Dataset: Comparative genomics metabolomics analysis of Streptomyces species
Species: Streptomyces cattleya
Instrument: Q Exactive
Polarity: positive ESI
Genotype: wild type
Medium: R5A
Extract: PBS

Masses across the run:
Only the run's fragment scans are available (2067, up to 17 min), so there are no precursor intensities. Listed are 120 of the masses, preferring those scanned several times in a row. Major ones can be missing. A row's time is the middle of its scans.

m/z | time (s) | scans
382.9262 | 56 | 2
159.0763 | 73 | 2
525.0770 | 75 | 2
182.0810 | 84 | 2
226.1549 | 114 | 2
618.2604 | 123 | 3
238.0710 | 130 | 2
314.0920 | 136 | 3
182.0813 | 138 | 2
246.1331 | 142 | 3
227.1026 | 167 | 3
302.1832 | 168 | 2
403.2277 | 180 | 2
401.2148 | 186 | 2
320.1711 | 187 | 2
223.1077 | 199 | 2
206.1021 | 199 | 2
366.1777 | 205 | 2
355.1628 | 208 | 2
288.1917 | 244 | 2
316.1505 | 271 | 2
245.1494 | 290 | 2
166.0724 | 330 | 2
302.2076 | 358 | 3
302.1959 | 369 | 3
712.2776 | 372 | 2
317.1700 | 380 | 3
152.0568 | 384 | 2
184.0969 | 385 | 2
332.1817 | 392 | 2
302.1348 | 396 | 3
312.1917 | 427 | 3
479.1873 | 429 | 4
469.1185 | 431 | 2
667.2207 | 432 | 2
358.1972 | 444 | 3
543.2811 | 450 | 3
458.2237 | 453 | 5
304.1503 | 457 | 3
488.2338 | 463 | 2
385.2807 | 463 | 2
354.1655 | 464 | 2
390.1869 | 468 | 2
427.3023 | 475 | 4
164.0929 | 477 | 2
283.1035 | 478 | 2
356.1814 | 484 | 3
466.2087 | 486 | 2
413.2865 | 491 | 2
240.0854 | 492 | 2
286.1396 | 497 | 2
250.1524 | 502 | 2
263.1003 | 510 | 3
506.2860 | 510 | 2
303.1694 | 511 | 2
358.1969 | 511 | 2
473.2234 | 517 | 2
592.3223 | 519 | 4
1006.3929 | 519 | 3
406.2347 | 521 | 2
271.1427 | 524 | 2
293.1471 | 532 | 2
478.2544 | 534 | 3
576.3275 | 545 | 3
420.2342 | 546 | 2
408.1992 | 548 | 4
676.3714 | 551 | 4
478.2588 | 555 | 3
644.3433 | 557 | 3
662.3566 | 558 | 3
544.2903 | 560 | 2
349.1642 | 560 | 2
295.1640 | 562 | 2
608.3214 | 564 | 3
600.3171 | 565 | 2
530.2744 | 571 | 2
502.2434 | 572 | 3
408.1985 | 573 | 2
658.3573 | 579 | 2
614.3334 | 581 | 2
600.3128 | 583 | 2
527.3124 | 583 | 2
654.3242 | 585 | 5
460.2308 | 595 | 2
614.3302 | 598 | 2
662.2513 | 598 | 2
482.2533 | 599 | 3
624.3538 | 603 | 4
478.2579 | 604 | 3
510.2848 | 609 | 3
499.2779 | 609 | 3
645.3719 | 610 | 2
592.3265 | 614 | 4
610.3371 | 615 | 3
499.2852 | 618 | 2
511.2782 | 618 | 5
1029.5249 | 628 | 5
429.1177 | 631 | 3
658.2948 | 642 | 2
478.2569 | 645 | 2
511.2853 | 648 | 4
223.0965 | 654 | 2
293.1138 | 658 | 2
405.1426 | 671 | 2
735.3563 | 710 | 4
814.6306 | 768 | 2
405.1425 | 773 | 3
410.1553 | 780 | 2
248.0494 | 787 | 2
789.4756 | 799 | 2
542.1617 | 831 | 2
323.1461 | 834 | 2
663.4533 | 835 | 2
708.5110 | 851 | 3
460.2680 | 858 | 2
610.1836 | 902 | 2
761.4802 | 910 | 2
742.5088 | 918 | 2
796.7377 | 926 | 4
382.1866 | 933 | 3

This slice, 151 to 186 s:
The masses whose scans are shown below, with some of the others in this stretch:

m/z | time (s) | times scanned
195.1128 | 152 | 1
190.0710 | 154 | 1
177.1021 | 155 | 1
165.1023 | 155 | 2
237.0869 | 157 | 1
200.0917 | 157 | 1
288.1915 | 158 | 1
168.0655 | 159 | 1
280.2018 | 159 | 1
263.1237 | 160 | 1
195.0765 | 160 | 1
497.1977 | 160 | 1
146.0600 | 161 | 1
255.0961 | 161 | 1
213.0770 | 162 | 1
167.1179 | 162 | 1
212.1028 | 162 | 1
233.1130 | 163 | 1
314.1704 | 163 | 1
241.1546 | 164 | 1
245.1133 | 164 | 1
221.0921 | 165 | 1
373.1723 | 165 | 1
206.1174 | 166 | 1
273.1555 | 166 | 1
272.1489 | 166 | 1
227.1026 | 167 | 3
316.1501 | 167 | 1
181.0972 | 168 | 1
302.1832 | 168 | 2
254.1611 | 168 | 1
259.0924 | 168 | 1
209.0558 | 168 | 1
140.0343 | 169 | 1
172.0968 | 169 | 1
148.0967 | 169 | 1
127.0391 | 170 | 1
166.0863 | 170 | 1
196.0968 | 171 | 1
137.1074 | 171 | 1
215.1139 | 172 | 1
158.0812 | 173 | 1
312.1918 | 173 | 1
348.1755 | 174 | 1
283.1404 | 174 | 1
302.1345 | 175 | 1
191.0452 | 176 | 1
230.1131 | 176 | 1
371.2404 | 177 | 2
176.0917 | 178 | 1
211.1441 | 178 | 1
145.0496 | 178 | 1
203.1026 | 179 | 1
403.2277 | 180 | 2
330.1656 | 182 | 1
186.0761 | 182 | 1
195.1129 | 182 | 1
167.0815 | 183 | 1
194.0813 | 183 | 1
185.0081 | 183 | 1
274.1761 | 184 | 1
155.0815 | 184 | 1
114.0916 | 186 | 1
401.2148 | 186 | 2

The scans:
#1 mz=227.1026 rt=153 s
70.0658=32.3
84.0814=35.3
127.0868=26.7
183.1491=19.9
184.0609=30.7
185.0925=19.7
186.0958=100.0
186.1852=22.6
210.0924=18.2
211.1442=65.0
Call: Composition C10H15N2O4+; not identified further. A better scan would help confirm this. Much of the strong signal is not assigned to this ion.

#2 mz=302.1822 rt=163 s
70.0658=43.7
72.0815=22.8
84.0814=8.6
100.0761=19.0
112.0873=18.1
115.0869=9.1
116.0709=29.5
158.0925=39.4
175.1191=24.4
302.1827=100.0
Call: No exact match. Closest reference: Valylarginine, CC(C)C(N)C(=O)NC(CCCN=C(N)N)C(=O)O ([M+H]+ 274.1874), shifted by +27.9949 (+CO). That gives C12H23N5O4 ([M+H]+). The formula is firmer than the structure.
Assigned peaks:
  70.0658: C4H8N+
  72.0815: C4H10N+
  84.0814: C5H10N+
  100.0761: C5H10NO+
  112.0873: C5H10N3+
  115.0869: C5H11N2O+
  116.0709: C5H10NO2+
  158.0925: C6H12N3O2+
  175.1191: C6H15N4O2+
  302.1827: precursor

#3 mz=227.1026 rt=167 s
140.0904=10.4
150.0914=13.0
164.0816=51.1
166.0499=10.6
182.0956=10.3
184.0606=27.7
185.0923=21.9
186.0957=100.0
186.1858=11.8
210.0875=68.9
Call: Composition C10H15N2O4+; not identified further. A better scan would help confirm this. Much of the strong signal is not assigned to this ion.

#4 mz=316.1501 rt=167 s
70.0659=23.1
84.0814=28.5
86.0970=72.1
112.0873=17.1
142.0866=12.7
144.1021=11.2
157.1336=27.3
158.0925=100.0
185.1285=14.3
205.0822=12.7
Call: Best ion formula, uncertain: C13H22N3O6+.
Assigned peaks:
  70.0659: C4H8N+
  84.0814: C5H10N+
  86.0970: C5H12N+
  112.0873: C5H10N3+
  142.0866: C7H12NO2+
  144.1021: C7H14NO2+
  157.1336: C8H17N2O+
  158.0925: C6H12N3O2+
  185.1285: C9H17N2O2+
  205.0822: C7H13N2O5+

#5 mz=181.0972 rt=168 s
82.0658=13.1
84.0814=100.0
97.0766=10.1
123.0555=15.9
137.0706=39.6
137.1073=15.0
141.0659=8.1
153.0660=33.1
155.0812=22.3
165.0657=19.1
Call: Composition C9H13N2O2+; not identified further.
Assigned peaks:
  82.0658: C5H8N+ loss of C4H5NO2
  84.0814: C5H10N+ loss of C4H3NO2
  97.0766: C5H9N2+ loss of C4H4O2
  123.0555: C6H7N2O+ loss of C3H6O
  137.0706: C7H9N2O+ loss of C2H4O
  137.1073: C8H13N2+ loss of CO2
  141.0659: C6H9N2O2+ loss of C3H4
  153.0660: C7H9N2O2+ loss of C2H4
  155.0812: C7H11N2O2+ loss of C2H2
  165.0657: C8H9N2O2+ loss of CH4

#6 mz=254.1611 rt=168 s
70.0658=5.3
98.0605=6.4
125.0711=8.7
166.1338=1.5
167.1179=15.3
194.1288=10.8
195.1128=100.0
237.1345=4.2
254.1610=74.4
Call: Tentatively Verpacamide A, NC(N)=NCCCC1NC(=O)C2CCCN2C1=O or a related isomer (C11H19N5O2, [M+H]+). Class: Carboxylic acids and derivatives.
Assigned peaks:
  70.0658: C4H8N+
  98.0605: C5H8NO+
  125.0711: C6H9N2O+
  167.1179: C9H15N2O+ loss of C2H5N3O
  194.1288: C10H16N3O+ loss of CH4N2O
  195.1128: C10H15N2O2+ loss of CH5N3
  237.1345: C11H17N4O2+ loss of NH3
  254.1610: precursor

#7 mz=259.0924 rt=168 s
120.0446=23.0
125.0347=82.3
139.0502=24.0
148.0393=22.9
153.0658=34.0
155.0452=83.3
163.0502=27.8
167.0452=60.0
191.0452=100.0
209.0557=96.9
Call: Ion C10H15N2O6+, likely [M+H]+ of C10H14N2O6; structure open.
Assigned peaks:
  120.0446: C7H6NO+
  125.0347: C5H5N2O2+
  139.0502: C6H7N2O2+
  148.0393: C8H6NO2+
  153.0658: C7H9N2O2+
  155.0452: C6H7N2O3+
  163.0502: C8H7N2O2+
  167.0452: C7H7N2O3+ loss of C3H8O3
  191.0452: C9H7N2O3+
  209.0557: C9H9N2O4+

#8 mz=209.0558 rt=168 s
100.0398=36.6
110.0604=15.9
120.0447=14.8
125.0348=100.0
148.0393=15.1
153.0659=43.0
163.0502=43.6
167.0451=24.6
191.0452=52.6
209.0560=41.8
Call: Composition C9H9N2O4+; not identified further.
Assigned peaks:
  100.0398: C4H6NO2+
  110.0604: C6H8NO+ loss of C3HNO3
  120.0447: C7H6NO+ loss of C2H3NO3
  125.0348: C5H5N2O2+ loss of C4H4O2
  148.0393: C8H6NO2+ loss of CH3NO2
  153.0659: C7H9N2O2+ loss of C2O2
  163.0502: C8H7N2O2+ loss of CH2O2
  167.0451: C7H7N2O3+ loss of C2H2O
  191.0452: C9H7N2O3+ loss of H2O
  209.0560: precursor

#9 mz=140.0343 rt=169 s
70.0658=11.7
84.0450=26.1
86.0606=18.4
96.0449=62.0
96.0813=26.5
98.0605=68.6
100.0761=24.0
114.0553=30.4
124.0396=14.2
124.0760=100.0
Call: Best ion formula, uncertain: C6H6NO3+. This spectrum alone may not be enough to confirm it. Much of the strong signal is not assigned to this ion.

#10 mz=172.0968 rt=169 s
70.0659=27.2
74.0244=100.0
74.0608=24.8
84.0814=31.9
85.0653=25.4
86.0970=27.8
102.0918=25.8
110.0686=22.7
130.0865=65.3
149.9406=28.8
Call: Ion C8H14NO3+, likely [M+H]+ of C8H13NO3; structure open.
Assigned peaks:
  70.0659: C4H8N+
  74.0244: C2H4NO2+ loss of C6H10O
  74.0608: C3H8NO+ loss of C5H6O2
  84.0814: C5H10N+ loss of C3H4O3
  85.0653: C5H9O+ loss of C3H5NO2
  86.0970: C5H12N+ loss of C3H2O3
  102.0918: C5H12NO+ loss of C3H2O2
  130.0865: C6H12NO2+ loss of C2H2O

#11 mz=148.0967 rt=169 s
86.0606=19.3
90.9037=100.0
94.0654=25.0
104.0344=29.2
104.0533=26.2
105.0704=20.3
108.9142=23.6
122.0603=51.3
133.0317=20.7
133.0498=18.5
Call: Composition C6H14NO3+; not identified further. Much of the strong signal is not assigned to this ion.

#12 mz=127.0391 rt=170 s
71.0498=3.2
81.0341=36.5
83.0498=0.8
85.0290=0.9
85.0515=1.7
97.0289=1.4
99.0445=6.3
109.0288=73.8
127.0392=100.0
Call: Composition C6H7O3+; not identified further.
Assigned peaks:
  71.0498: C4H7O+ loss of C2O2
  81.0341: C5H5O+ loss of CH2O2
  99.0445: C5H7O2+ loss of CO
  109.0288: C6H5O2+ loss of H2O
  127.0392: precursor

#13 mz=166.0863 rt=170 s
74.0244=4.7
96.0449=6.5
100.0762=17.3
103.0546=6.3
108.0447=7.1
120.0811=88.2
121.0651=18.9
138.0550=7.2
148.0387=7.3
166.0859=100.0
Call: Ion C9H12NO2+, likely [M+H]+ of C9H11NO2; structure open.
Chance of each structure for C9H11NO2 [M+H]+:
  Phenylalanine, NC(Cc1ccccc1)C(=O)O 0.44
  other 0.56
Assigned peaks:
  74.0244: C2H4NO2+ loss of C7H8
  96.0449: C5H6NO+ loss of C4H6O
  100.0762: C5H10NO+ loss of C4H2O
  103.0546: C8H7+ loss of CH5NO2
  108.0447: C6H6NO+ loss of C3H6O
  120.0811: C8H10N+ loss of CH2O2
  121.0651: C8H9O+ loss of CH3NO
  138.0550: C7H8NO2+ loss of C2H4
  166.0859: precursor

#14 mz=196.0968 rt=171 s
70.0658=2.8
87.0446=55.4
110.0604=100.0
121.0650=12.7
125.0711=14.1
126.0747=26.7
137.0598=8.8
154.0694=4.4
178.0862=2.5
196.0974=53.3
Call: Composition C10H14NO3+; not identified further.
Assigned peaks:
  87.0446: C4H7O2+
  110.0604: C6H8NO+ loss of C4H6O2
  121.0650: C8H9O+ loss of C2H5NO2
  137.0598: C8H9O2+ loss of C2H5NO
  196.0974: precursor

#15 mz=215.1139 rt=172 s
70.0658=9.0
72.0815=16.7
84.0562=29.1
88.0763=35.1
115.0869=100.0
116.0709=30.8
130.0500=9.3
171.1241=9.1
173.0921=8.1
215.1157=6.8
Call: Ion C8H15N4O3+, likely [M+H]+ of C8H14N4O3; structure open.
Assigned peaks:
  70.0658: C4H8N+
  72.0815: C4H10N+
  84.0562: C3H6N3+
  88.0763: C4H10NO+
  115.0869: C5H11N2O+
  116.0709: C5H10NO2+ loss of C3H5N3O
  130.0500: C5H8NO3+ loss of C3H7N3
  171.1241: C7H15N4O+ loss of CO2
  173.0921: C7H13N2O3+ loss of CH2N2
  215.1157: precursor

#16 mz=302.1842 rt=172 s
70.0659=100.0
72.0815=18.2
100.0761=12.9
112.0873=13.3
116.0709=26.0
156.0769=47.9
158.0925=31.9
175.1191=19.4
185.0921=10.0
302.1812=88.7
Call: Low-mass fragments fit 158.0925 C6H12N3O2+, 156.0769 C6H10N3O2+, 116.0709 C5H10NO2+, 112.0873 C5H10N3+, 100.0761 C5H10NO+, 72.0815 C4H10N+.

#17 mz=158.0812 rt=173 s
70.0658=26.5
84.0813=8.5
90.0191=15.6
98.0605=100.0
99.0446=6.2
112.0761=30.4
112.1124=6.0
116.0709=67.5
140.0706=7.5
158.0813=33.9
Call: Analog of N-acetyl-dl-glutamic acid (CC(=O)NC(CCC(=O)O)C(=O)O); mass difference -31.9898, -O2. Formula C7H11NO3, [M+H]+. Suggests two oxygens fewer. The formula is firmer than the structure.
Assigned peaks:
  70.0658: C4H8N+ loss of C3H4O3
  84.0813: C5H10N+ loss of C2H2O3
  98.0605: C5H8NO+ loss of C2H4O2
  112.0761: C6H10NO+ loss of CH2O2
  116.0709: C5H10NO2+ loss of C2H2O
  140.0706: C7H10NO2+ loss of H2O
  158.0813: precursor

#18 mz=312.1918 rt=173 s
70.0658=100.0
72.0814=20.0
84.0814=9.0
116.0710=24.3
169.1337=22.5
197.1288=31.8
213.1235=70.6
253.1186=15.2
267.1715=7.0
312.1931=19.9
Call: Tentative: Val-pro-pro (C15H25N3O4, [M+H]+), CC(C)C(N)C(=O)N1CCCC1C(=O)N1CCCC1C(=O)O, or a close isomer. Belongs to Organic Polymers / Polypeptides.
Assigned peaks:
  70.0658: C4H8N+
  72.0814: C4H10N+
  116.0710: C5H10NO2+
  169.1337: C9H17N2O+
  197.1288: C10H17N2O2+
  213.1235: C10H17N2O3+ loss of C5H9NO
  312.1931: precursor

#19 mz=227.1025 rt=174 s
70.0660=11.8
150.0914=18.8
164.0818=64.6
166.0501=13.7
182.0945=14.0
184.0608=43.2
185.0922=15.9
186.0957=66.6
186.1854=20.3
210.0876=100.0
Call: Composition C10H15N2O4+; not identified further. A better scan would help confirm this. Much of the strong signal is not assigned to this ion.

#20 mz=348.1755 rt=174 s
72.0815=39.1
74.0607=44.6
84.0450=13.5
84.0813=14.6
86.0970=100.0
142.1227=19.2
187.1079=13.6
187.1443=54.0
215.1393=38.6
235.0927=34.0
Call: Ion C14H26N3O7+, likely [M+H]+ of C14H25N3O7; structure open. Class: Polypeptides.
Chance of each structure for C14H25N3O7 [M+H]+:
  Ile-Thr-Asp, CCC(C)C(N)C(=O)NC(C(=O)NC(CC(=O)O)C(=O)O)C(C)O 0.10
  Leu-Thr-Asp, CC(C)CC(N)C(=O)NC(C(=O)NC(CC(=O)O)C(=O)O)C(C)O 0.07
  other 0.83
Assigned peaks:
  72.0815: C4H10N+
  74.0607: C3H8NO+
  84.0450: C4H6NO+
  84.0813: C5H10N+
  86.0970: C5H12N+
  142.1227: C8H16NO+
  187.1079: C8H15N2O3+
  187.1443: C9H19N2O2+
  215.1393: C10H19N2O3+
  235.0927: C8H15N2O6+

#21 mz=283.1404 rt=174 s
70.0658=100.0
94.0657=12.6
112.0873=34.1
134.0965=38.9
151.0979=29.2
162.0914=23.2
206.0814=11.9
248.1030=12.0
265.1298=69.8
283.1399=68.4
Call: Ion C12H19N4O4+, likely [M+H]+ of C12H18N4O4; structure open. Class: Carboxylic acids and derivatives.
Chance of each structure for C12H18N4O4 [M+H]+:
  N=C(N)NCCCC(C(=O)O)n1c(C=O)ccc1CO (in silico) 0.13
  NC(N)=NCCCC(N=Cc1ccc(CO)o1)C(=O)O 0.09
  other 0.78
Assigned peaks:
  70.0658: C4H8N+
  94.0657: C6H8N+
  112.0873: C5H10N3+
  134.0965: C9H12N+
  151.0979: C7H11N4+
  162.0914: C10H12NO+
  206.0814: C11H12NO3+ loss of CH7N3O
  248.1030: C12H14N3O3+ loss of H2O + NH3
  265.1298: C12H17N4O3+ loss of H2O
  283.1399: precursor

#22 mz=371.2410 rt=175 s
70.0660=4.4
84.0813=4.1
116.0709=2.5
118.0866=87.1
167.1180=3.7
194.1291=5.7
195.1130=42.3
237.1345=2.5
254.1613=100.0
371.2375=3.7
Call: Ion C16H31N6O4+, likely [M+H]+ of C16H30N6O4; structure open. A better scan would help confirm this.
Chance of each structure for C16H30N6O4 [M+H]+:
  Arg-Val-Pro, CC(C)C(NC(=O)C(N)CCCN=C(N)N)C(=O)N1CCCC1C(=O)O 0.51
  other 0.49
Assigned peaks:
  70.0660: C4H8N+
  84.0813: C5H10N+
  118.0866: C5H12NO2+
  194.1291: C10H16N3O+
  195.1130: C10H15N2O2+
  254.1613: C11H20N5O2+
  371.2375: precursor

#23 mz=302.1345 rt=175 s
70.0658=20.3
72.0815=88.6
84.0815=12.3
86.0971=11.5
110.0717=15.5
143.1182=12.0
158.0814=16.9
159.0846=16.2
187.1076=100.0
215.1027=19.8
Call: Best ion formula, uncertain: C12H20N3O6+.
Assigned peaks:
  70.0658: C4H8N+
  72.0815: C4H10N+
  84.0815: C5H10N+
  86.0971: C5H12N+
  110.0717: C5H8N3+
  143.1182: C7H15N2O+
  158.0814: C7H12NO3+
  187.1076: C8H15N2O3+
  215.1027: C9H15N2O4+ loss of C3H5NO2

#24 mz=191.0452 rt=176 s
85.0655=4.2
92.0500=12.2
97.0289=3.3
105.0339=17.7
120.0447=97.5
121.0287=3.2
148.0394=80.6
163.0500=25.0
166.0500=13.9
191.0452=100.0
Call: Ion C9H7N2O3+, likely [M+H]+ of C9H6N2O3; structure open.
Assigned peaks:
  92.0500: C6H6N+ loss of C3HNO3
  105.0339: C7H5O+ loss of C2H2N2O2
  120.0447: C7H6NO+ loss of C2HNO2
  148.0394: C8H6NO2+ loss of HNCO
  163.0500: C8H7N2O2+ loss of CO
  191.0452: precursor

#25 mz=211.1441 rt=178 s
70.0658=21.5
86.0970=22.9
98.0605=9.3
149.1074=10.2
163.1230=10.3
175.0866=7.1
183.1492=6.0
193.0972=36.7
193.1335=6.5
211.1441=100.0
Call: Composition C11H19N2O2+; not identified further. Class: Carboxylic acids and derivatives.
Assigned peaks:
  70.0658: C4H8N+
  86.0970: C5H12N+
  98.0605: C5H8NO+
  149.1074: C9H13N2+ loss of C2H6O2
  163.1230: C10H15N2+ loss of CH4O2
  183.1492: C10H19N2O+ loss of CO
  193.1335: C11H17N2O+ loss of H2O
  211.1441: precursor

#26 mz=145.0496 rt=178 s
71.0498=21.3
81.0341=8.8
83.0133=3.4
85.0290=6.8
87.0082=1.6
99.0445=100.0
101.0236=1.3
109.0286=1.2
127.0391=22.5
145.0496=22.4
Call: Composition C6H9O4+; not identified further.
Assigned peaks:
  71.0498: C4H7O+ loss of C2H2O3
  81.0341: C5H5O+ loss of CH2O2 + H2O
  85.0290: C4H5O2+ loss of C2H4O2
  99.0445: C5H7O2+ loss of CH2O2
  127.0391: C6H7O3+ loss of H2O
  145.0496: precursor

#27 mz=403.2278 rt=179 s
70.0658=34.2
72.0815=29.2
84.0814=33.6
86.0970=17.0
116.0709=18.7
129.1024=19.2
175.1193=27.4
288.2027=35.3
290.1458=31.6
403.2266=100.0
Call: Low-mass fragments fit 129.1024 C6H13N2O+, 116.0709 C5H10NO2+, 86.0970 C5H12N+, 84.0814 C5H10N+, 72.0815 C4H10N+, 70.0658 C4H8N+.

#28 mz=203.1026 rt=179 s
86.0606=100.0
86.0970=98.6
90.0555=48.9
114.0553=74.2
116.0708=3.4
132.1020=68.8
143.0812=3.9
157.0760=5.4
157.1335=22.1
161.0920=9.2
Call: Ion C8H15N2O4+, likely [M+H]+ of C8H14N2O4; structure open. Class: Carboxylic acids and derivatives.
Chance of each structure for C8H14N2O4 [M+H]+:
  3-(3-acetamidopropanoylamino)propanoic acid, CC(=O)NCCC(=O)NCCC(=O)O 0.08
  2-[[(2S)-2-acetamidopropanoyl]amino]propanoic acid, CC(=O)NC(C)C(=O)NC(C)C(=O)O 0.05
  2-(3-acetamidopropanoylamino)propanoic acid, CC(=O)NCCC(=O)NC(C)C(=O)O (in silico) 0.04
  other 0.83
Assigned peaks:
  86.0606: C4H8NO+
  86.0970: C5H12N+
  90.0555: C3H8NO2+
  114.0553: C5H8NO2+ loss of C3H7NO2
  132.1020: C6H14NO2+ loss of C2HNO2
  161.0920: C6H13N2O3+ loss of C2H2O

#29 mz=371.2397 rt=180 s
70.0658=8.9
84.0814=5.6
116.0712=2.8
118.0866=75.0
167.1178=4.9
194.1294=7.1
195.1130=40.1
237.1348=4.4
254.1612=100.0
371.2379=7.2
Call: Tentatively Arg-Val-Pro, CC(C)C(NC(=O)C(N)CCCN=C(N)N)C(=O)N1CCCC1C(=O)O or a related isomer (C16H30N6O4, [M+H]+). Class: Carboxylic acids and derivatives. A better scan would help confirm this.
Assigned peaks:
  70.0658: C4H8N+
  84.0814: C5H10N+
  118.0866: C5H12NO2+
  167.1178: C9H15N2O+
  194.1294: C10H16N3O+
  195.1130: C10H15N2O2+
  237.1348: C11H17N4O2+
  254.1612: C11H20N5O2+
  371.2379: precursor

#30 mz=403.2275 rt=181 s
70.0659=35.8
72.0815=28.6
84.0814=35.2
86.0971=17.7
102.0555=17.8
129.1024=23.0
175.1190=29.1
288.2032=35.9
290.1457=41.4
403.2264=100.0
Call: Low-mass fragments fit 129.1024 C6H13N2O+, 102.0555 C4H8NO2+, 86.0971 C5H12N+, 84.0814 C5H10N+, 72.0815 C4H10N+.

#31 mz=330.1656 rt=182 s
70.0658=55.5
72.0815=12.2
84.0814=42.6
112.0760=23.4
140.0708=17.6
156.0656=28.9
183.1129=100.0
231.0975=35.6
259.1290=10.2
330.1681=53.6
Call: Best ion formula, uncertain: C14H24N3O6+.
Assigned peaks:
  70.0658: C4H8N+
  72.0815: C4H10N+
  84.0814: C5H10N+
  112.0760: C6H10NO+
  140.0708: C7H10NO2+
  156.0656: C7H10NO3+
  183.1129: C9H15N2O2+
  231.0975: C9H15N2O5+ loss of C5H9NO
  259.1290: C11H19N2O5+ loss of C3H5NO
  330.1681: precursor

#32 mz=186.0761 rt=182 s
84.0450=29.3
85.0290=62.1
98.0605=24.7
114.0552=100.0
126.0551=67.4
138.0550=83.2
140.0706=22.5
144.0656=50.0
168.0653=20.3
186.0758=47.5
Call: Composition C8H12NO4+; not identified further.
Assigned peaks:
  84.0450: C4H6NO+
  85.0290: C4H5O2+
  98.0605: C5H8NO+ loss of C3H4O3
  114.0552: C5H8NO2+ loss of C3H4O2
  126.0551: C6H8NO2+ loss of C2H4O2
  138.0550: C7H8NO2+ loss of CH4O2
  140.0706: C7H10NO2+ loss of CH2O2
  144.0656: C6H10NO3+ loss of C2H2O
  168.0653: C8H10NO3+ loss of H2O
  186.0758: precursor

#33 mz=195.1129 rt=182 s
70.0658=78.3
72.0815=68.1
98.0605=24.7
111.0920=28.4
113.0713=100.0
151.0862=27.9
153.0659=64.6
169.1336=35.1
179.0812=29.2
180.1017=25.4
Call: Best ion formula, uncertain: C10H15N2O2+.
Chance of each structure:
  Butobarbital, CCCCC1(CC)C(=O)NC(=O)NC1=O as [M+H-H2O]+ 0.24
  O=C1C2CCCN2C(=O)C2CCCN12 as [M+H]+ 0.12
  other 0.64
Assigned peaks:
  70.0658: C4H8N+
  72.0815: C4H10N+
  98.0605: C5H8NO+ loss of C5H7NO
  111.0920: C6H11N2+ loss of C4H4O2
  113.0713: C5H9N2O+ loss of C5H6O
  151.0862: C8H11N2O+ loss of C2H4O
  153.0659: C7H9N2O2+ loss of C3H6
  179.0812: C9H11N2O2+ loss of CH4

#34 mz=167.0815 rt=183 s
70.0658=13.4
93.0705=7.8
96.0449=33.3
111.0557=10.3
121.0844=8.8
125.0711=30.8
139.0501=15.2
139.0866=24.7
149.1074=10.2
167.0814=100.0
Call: Composition C8H11N2O2+; not identified further.
Assigned peaks:
  70.0658: C4H8N+ loss of C4H3NO2
  93.0705: C7H9+ loss of CH2N2O2
  96.0449: C5H6NO+ loss of C3H5NO
  111.0557: C5H7N2O+ loss of C3H4O
  125.0711: C6H9N2O+ loss of C2H2O
  139.0501: C6H7N2O2+ loss of C2H4
  139.0866: C7H11N2O+ loss of CO
  167.0814: precursor

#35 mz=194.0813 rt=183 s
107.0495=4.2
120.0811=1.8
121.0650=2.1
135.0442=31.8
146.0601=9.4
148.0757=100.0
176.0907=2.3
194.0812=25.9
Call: Composition C10H12NO3+; not identified further.
Assigned peaks:
  107.0495: C7H7O+ loss of C3H5NO2
  135.0442: C8H7O2+ loss of C2H5NO
  146.0601: C9H8NO+ loss of CH4O2
  148.0757: C9H10NO+ loss of CH2O2
  194.0812: precursor

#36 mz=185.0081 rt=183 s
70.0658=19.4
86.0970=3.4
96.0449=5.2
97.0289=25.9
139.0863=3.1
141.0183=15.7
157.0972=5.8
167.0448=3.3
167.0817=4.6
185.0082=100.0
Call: Mass differences fit CO2 to 141.0183. Low-mass fragments fit 97.0289 C5H5O2+.

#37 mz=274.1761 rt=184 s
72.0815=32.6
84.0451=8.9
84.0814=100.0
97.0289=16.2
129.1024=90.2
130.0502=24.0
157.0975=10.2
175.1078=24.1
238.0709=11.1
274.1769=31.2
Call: Ion C12H24N3O4+, likely [M+H]+ of C12H23N3O4; structure open. Class: Carboxylic acids and derivatives.
Assigned peaks:
  72.0815: C4H10N+
  84.0451: C4H6NO+
  84.0814: C5H10N+
  97.0289: C5H5O2+
  129.1024: C6H13N2O+
  130.0502: C5H8NO3+
  157.0975: C7H13N2O2+
  175.1078: C7H15N2O3+ loss of C5H9NO
  274.1769: precursor

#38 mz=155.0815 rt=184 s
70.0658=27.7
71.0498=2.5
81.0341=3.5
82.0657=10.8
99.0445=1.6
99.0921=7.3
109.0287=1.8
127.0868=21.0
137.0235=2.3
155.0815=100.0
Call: [M+H]+ of C7H10N2O2; probably Cyclo-prolylglycine, O=C1NCC(=O)N2CCCC12 or a near isomer. Class: Carboxylic acids and derivatives.
Assigned peaks:
  70.0658: C4H8N+ loss of C3H3NO2
  71.0498: C4H7O+ loss of C3H4N2O
  81.0341: C5H5O+ loss of C2H6N2O
  82.0657: C5H8N+ loss of C2H3NO2
  99.0445: C5H7O2+ loss of C2H4N2
  99.0921: C5H11N2+ loss of C2O2
  109.0287: C6H5O2+ loss of CH6N2
  127.0868: C6H11N2O+ loss of CO
  155.0815: precursor

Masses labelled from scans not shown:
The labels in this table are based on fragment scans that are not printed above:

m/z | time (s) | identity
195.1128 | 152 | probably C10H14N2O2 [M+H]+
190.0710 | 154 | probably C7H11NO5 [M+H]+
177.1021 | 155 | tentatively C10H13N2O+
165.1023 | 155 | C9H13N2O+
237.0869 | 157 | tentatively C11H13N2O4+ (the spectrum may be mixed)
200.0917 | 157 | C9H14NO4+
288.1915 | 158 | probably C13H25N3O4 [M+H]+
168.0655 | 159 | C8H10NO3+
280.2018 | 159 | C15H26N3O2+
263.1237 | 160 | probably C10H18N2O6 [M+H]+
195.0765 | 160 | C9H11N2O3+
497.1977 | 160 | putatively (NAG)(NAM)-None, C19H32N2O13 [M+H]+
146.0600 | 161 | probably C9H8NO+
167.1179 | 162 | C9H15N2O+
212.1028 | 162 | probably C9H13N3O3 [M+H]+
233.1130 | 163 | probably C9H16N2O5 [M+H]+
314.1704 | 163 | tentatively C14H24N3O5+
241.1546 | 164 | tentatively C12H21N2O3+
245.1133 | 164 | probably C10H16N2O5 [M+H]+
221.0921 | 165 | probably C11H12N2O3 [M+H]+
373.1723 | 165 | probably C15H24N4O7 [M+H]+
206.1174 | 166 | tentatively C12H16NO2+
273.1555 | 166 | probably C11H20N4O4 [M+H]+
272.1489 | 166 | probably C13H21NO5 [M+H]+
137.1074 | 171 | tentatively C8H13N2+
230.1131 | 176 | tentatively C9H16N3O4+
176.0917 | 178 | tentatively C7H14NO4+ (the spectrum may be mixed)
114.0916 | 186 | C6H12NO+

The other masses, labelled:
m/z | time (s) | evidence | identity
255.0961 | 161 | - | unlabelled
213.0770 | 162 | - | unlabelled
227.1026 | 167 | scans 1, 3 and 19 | probably C10H15N2O4+ (the spectrum may be mixed)
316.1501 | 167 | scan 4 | tentatively C13H22N3O6+
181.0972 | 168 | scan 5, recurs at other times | C9H13N2O2+ (perhaps background, or a peak's tail)
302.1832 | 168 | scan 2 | probably C12H23N5O4 [M+H]+
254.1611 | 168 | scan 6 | tentatively Verpacamide A or an isomer, C11H19N5O2 [M+H]+
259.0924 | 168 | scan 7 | probably C10H14N2O6 [M+H]+
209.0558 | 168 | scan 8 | C9H9N2O4+
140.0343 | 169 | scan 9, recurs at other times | tentatively C6H6NO3+ (the spectrum may be mixed) (perhaps background, or a peak's tail)
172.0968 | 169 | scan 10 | probably C8H13NO3 [M+H]+
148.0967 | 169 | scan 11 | probably C6H14NO3+ (the spectrum may be mixed)
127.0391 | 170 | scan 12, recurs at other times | C6H7O3+ (perhaps background, or a peak's tail)
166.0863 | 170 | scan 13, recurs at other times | probably C9H11NO2 [M+H]+ (perhaps background, or a peak's tail)
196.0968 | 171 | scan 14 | C10H14NO3+
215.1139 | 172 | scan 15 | probably C8H14N4O3 [M+H]+
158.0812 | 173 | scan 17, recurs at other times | probably C7H11NO3 [M+H]+ (perhaps background, or a peak's tail)
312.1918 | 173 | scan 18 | tentatively Val-pro-pro or an isomer, C15H25N3O4 [M+H]+
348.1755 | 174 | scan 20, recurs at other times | probably C14H25N3O7 [M+H]+ (perhaps background, or a peak's tail)
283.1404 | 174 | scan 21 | probably C12H18N4O4 [M+H]+
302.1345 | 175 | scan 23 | tentatively C12H20N3O6+
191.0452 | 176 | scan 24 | probably C9H6N2O3 [M+H]+
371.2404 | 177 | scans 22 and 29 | tentatively Arg-Val-Pro or an isomer, C16H30N6O4 [M+H]+
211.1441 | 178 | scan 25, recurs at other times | C11H19N2O2+ (perhaps background, or a peak's tail)
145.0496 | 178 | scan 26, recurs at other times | C6H9O4+ (perhaps background, or a peak's tail)
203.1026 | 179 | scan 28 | probably C8H14N2O4 [M+H]+
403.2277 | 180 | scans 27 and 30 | unlabelled
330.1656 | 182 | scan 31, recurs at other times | tentatively C14H24N3O6+ (perhaps background, or a peak's tail)
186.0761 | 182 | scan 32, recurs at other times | C8H12NO4+ (perhaps background, or a peak's tail)
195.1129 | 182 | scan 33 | tentatively C10H15N2O2+
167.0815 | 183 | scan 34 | C8H11N2O2+
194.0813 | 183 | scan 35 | C10H12NO3+
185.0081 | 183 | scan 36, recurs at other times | unlabelled (perhaps background, or a peak's tail)
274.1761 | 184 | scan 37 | probably C12H23N3O4 [M+H]+
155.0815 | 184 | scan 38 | likely Cyclo-prolylglycine or an isomer, C7H10N2O2 [M+H]+
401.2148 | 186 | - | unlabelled